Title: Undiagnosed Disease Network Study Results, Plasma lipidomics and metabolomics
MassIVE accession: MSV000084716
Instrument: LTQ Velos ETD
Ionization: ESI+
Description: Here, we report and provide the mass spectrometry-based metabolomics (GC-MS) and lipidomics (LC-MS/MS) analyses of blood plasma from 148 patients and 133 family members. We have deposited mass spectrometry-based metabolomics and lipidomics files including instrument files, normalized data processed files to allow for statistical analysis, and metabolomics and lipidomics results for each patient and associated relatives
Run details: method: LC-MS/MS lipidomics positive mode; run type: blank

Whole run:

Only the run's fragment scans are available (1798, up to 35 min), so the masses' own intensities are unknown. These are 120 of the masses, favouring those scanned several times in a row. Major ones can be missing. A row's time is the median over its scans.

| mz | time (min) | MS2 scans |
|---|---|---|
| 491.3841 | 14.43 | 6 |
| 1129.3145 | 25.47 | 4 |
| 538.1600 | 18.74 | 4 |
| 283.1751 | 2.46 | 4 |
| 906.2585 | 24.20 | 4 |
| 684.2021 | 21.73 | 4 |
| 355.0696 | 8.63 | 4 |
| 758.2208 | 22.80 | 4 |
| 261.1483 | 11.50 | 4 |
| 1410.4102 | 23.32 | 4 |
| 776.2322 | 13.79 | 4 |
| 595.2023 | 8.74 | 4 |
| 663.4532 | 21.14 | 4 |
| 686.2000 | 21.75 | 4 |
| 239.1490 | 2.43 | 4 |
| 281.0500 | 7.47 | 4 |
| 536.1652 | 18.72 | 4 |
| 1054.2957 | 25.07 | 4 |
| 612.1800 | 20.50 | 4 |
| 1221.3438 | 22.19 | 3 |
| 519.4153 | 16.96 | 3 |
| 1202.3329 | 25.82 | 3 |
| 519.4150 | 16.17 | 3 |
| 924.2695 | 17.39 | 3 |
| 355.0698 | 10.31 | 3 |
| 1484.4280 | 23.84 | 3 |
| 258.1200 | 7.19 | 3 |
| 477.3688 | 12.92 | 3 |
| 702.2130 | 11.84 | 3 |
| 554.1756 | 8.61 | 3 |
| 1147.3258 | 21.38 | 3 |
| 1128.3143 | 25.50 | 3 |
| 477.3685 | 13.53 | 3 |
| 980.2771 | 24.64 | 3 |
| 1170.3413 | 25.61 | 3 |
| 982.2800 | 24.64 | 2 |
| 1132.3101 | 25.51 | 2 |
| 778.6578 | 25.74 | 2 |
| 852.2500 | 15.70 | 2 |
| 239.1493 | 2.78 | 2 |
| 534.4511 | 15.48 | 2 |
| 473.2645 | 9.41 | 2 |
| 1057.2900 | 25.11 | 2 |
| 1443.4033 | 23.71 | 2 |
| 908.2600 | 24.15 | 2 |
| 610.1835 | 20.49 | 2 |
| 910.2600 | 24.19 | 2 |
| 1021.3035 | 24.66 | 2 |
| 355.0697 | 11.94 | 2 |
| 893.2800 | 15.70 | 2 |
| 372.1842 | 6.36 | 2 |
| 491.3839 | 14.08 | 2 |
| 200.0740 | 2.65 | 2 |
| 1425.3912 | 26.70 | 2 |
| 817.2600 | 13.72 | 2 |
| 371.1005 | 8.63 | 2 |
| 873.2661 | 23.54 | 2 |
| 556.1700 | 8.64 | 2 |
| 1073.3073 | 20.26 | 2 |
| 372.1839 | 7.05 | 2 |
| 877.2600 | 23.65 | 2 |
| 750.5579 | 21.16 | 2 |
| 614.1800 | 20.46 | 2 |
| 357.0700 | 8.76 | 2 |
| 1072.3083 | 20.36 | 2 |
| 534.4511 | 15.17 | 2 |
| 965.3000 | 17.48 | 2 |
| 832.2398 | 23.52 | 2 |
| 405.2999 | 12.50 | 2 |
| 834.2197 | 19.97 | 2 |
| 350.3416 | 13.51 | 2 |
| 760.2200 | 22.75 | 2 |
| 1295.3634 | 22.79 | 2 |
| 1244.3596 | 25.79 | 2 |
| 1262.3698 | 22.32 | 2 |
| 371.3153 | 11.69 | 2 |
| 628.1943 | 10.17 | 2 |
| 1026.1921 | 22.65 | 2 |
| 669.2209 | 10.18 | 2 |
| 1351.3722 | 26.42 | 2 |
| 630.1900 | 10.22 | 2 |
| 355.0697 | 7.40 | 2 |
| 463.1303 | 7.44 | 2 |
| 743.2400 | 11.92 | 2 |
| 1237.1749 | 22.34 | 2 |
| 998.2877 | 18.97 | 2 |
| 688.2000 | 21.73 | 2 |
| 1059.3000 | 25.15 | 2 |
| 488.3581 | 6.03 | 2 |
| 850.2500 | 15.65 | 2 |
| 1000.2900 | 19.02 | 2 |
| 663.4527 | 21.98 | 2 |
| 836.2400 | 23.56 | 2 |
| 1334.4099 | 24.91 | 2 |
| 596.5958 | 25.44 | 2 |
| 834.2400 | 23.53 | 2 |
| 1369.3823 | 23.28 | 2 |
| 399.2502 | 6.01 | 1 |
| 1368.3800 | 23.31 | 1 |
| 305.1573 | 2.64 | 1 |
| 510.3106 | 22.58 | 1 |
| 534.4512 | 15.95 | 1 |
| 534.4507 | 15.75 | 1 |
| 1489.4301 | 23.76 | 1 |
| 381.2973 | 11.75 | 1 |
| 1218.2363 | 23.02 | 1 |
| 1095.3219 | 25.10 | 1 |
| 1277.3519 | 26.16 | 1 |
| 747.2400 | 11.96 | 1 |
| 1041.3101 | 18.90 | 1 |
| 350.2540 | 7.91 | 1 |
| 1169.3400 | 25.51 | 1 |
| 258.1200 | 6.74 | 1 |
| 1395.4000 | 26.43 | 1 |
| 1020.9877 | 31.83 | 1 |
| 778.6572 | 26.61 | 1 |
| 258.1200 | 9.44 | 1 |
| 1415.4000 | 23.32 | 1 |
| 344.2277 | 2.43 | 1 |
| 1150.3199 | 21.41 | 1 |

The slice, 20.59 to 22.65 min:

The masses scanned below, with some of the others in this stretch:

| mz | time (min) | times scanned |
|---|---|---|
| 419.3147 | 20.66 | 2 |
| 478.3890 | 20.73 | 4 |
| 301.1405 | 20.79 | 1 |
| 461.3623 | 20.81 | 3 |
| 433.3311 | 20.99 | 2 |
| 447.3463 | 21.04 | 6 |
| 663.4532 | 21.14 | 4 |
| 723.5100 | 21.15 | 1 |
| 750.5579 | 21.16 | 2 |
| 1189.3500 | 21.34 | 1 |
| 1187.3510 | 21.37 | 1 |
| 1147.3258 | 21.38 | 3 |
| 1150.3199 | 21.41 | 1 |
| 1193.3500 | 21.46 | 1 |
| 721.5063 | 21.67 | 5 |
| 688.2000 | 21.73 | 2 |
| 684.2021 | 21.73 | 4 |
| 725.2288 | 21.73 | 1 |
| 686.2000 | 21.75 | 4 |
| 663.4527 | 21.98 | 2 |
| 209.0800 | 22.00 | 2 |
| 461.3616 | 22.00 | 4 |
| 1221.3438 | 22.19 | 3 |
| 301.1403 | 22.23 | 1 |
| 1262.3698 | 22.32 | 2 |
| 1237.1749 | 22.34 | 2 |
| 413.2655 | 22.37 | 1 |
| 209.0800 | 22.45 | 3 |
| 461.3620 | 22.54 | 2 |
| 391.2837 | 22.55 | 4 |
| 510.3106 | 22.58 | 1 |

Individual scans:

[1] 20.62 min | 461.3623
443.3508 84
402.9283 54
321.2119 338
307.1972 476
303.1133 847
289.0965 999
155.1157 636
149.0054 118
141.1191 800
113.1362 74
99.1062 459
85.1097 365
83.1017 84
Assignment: Tentative composition C29H49O4+. Another ion of the same compound would help confirm this. Much of the strong signal is not assigned to this ion.

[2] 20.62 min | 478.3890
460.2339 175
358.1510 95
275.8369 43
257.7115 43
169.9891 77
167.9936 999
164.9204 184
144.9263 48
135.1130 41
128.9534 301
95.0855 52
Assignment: Tentative composition C29H52NO4+. This scan alone may not settle the call. Much of the strong signal is not assigned to this ion.

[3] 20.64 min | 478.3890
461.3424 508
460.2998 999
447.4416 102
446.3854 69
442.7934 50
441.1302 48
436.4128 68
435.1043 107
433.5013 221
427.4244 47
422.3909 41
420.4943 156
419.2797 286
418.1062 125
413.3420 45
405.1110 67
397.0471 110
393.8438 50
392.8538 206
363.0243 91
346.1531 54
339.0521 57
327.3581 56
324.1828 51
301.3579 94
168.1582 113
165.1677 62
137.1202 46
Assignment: Tentative composition C29H52NO4+. Much of the strong signal is not assigned to this ion.

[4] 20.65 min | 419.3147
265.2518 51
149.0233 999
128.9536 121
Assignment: C26H43O4+; most likely C26H42O4 as [M+H]+. No structure assigned. Class: Benzene and substituted derivatives.
Fragment ions:
  265.2518: C18H33O+
  149.0233: C8H5O3+

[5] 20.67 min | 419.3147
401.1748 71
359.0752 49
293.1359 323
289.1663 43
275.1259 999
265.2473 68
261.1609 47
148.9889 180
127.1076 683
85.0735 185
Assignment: Ion formula C26H43O4+; adduct and structure open. This scan alone may not settle the call. Much of the strong signal is not assigned to this ion.

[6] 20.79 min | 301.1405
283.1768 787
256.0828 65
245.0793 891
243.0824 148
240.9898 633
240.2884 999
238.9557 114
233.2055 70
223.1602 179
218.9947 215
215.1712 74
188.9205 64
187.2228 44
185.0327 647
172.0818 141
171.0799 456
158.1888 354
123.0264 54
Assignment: Ion formula C16H22NaO4+; adduct and structure open. Another ion of the same compound would help confirm this.

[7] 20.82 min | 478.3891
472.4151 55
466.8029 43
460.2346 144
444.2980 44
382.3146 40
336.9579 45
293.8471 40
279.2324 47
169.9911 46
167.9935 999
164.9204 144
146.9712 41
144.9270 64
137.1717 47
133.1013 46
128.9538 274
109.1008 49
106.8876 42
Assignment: Tentative composition C29H52NO4+. This scan alone may not settle the call. Much of the strong signal is not assigned to this ion.

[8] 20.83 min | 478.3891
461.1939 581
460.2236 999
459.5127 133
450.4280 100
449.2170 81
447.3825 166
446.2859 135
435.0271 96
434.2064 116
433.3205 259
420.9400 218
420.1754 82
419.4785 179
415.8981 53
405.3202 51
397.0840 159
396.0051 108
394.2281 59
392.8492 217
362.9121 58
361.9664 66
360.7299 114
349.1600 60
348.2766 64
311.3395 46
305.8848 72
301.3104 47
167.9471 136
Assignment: Tentative composition C29H52NO4+. This scan alone may not settle the call. Much of the strong signal is not assigned to this ion.

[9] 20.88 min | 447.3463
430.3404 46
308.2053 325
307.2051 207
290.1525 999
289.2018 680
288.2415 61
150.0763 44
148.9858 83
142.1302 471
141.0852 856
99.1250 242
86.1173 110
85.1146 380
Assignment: Tentative composition C28H47O4+. This scan alone may not settle the call. Much of the strong signal is not assigned to this ion.

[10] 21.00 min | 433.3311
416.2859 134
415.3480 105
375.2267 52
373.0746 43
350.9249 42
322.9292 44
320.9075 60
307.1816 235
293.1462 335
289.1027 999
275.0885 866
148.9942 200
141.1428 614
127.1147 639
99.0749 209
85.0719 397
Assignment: Tentative composition C27H45O4+. Much of the strong signal is not assigned to this ion.

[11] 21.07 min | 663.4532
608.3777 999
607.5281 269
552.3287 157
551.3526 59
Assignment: Ion formula C42H64O4P+; adduct and structure open. This scan alone may not settle the call. Much of the strong signal is not assigned to this ion.

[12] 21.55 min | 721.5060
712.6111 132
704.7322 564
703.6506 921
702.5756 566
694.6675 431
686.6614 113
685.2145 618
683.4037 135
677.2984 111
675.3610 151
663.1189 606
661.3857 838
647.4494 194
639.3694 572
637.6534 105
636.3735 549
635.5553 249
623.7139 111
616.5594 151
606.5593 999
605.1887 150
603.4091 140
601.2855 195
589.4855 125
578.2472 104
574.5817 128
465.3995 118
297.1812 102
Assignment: Tentative composition C38H73O12+. This scan alone may not settle the call.

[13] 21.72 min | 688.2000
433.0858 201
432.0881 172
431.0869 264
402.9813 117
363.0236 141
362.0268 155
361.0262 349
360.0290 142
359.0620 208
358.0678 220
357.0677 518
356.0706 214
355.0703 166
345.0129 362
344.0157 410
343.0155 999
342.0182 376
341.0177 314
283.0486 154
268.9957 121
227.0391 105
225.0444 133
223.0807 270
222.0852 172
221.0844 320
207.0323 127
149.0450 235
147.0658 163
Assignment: Tentative formulas, best first: C36H34NO13+ 0.11.

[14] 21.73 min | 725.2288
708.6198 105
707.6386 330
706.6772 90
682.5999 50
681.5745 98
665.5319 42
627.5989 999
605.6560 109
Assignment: Tentative composition C33H41O18+. This scan alone may not settle the call. Much of the strong signal is not assigned to this ion.

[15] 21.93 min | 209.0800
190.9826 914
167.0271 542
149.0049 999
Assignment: Tentative composition C11H13O4+. This scan alone may not settle the call. Much of the strong signal is not assigned to this ion.

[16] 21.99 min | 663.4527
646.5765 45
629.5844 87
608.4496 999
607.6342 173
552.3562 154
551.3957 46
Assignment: Ion formula C42H64O4P+; adduct and structure open. This scan alone may not settle the call. Much of the strong signal is not assigned to this ion.

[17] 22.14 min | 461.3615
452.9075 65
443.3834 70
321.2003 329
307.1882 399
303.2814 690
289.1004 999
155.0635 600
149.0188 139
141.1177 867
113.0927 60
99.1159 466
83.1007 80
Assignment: Ion formula C29H49O4+; adduct and structure open. This scan alone may not settle the call. Much of the strong signal is not assigned to this ion.

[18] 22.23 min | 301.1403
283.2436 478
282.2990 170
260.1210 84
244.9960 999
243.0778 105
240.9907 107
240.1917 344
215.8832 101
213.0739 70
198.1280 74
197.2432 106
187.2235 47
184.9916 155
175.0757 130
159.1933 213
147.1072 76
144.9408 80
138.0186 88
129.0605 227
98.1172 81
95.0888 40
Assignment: Ion formula C16H22NaO4+; adduct and structure open. Another ion of the same compound would help confirm this.

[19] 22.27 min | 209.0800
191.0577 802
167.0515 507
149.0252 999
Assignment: Tentative composition C11H13O4+. This scan alone may not settle the call. Much of the strong signal is not assigned to this ion.

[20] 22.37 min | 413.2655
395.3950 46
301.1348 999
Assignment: Tentative composition C24H38NaO4+.

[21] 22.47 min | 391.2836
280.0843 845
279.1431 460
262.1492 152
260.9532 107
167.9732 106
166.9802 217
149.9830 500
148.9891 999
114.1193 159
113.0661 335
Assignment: Tentative composition C24H39O4+. This scan alone may not settle the call. Much of the strong signal is not assigned to this ion.

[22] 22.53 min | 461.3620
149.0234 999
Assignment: Ion formula C29H49O4+; adduct and structure open.
Fragment ions:
  149.0234: C8H5O3+

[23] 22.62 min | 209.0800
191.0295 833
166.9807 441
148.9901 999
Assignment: Tentative composition C11H13O4+. This scan alone may not settle the call. Much of the strong signal is not assigned to this ion.

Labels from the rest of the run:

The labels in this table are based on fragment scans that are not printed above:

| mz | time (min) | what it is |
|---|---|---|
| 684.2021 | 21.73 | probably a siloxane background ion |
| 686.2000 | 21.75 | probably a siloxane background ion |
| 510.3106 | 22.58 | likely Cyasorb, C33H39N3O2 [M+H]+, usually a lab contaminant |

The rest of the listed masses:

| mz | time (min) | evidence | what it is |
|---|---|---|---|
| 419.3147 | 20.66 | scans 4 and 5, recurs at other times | probably C26H42O4 [M+H]+ (perhaps background, or a peak's tail) |
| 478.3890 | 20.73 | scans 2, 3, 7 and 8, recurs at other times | tentatively C29H52NO4+ (the spectrum may be mixed) (perhaps background, or a peak's tail) |
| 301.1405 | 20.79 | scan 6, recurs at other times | probably C16H22NaO4+ (perhaps background, or a peak's tail) |
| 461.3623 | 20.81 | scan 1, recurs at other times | tentatively C29H49O4+ (the spectrum may be mixed) (perhaps background, or a peak's tail) |
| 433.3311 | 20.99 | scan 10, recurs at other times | tentatively C27H45O4+ (the spectrum may be mixed) (perhaps background, or a peak's tail) |
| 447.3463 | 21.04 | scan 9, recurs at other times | tentatively C28H47O4+ (the spectrum may be mixed) (perhaps background, or a peak's tail) |
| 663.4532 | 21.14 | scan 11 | probably C42H64O4P+ (the spectrum may be mixed) |
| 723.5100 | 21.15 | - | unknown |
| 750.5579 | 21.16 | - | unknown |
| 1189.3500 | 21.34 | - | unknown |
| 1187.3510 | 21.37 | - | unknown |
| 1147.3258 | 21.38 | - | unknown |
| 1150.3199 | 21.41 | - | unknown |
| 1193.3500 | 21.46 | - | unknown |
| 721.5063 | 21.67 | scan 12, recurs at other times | tentatively C38H73O12+ (perhaps background, or a peak's tail) |
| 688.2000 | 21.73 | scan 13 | unknown |
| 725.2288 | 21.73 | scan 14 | tentatively C33H41O18+ (the spectrum may be mixed) |
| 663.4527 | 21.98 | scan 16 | probably C42H64O4P+ (the spectrum may be mixed) |
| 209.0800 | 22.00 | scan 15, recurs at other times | tentatively C11H13O4+ (the spectrum may be mixed) (perhaps background, or a peak's tail) |
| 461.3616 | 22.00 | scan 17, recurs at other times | probably C29H49O4+ (the spectrum may be mixed) (perhaps background, or a peak's tail) |
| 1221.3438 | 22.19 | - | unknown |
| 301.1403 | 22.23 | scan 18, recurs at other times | probably C16H22NaO4+ (perhaps background, or a peak's tail) |
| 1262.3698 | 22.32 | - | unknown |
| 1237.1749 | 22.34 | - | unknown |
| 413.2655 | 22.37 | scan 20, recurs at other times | tentatively C24H38NaO4+ (perhaps background, or a peak's tail) |
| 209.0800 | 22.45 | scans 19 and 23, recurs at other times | tentatively C11H13O4+ (the spectrum may be mixed) (perhaps background, or a peak's tail) |
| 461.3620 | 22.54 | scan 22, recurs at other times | C29H49O4+ (perhaps background, or a peak's tail) |
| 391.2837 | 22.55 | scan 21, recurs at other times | tentatively C24H39O4+ (the spectrum may be mixed) (perhaps background, or a peak's tail) |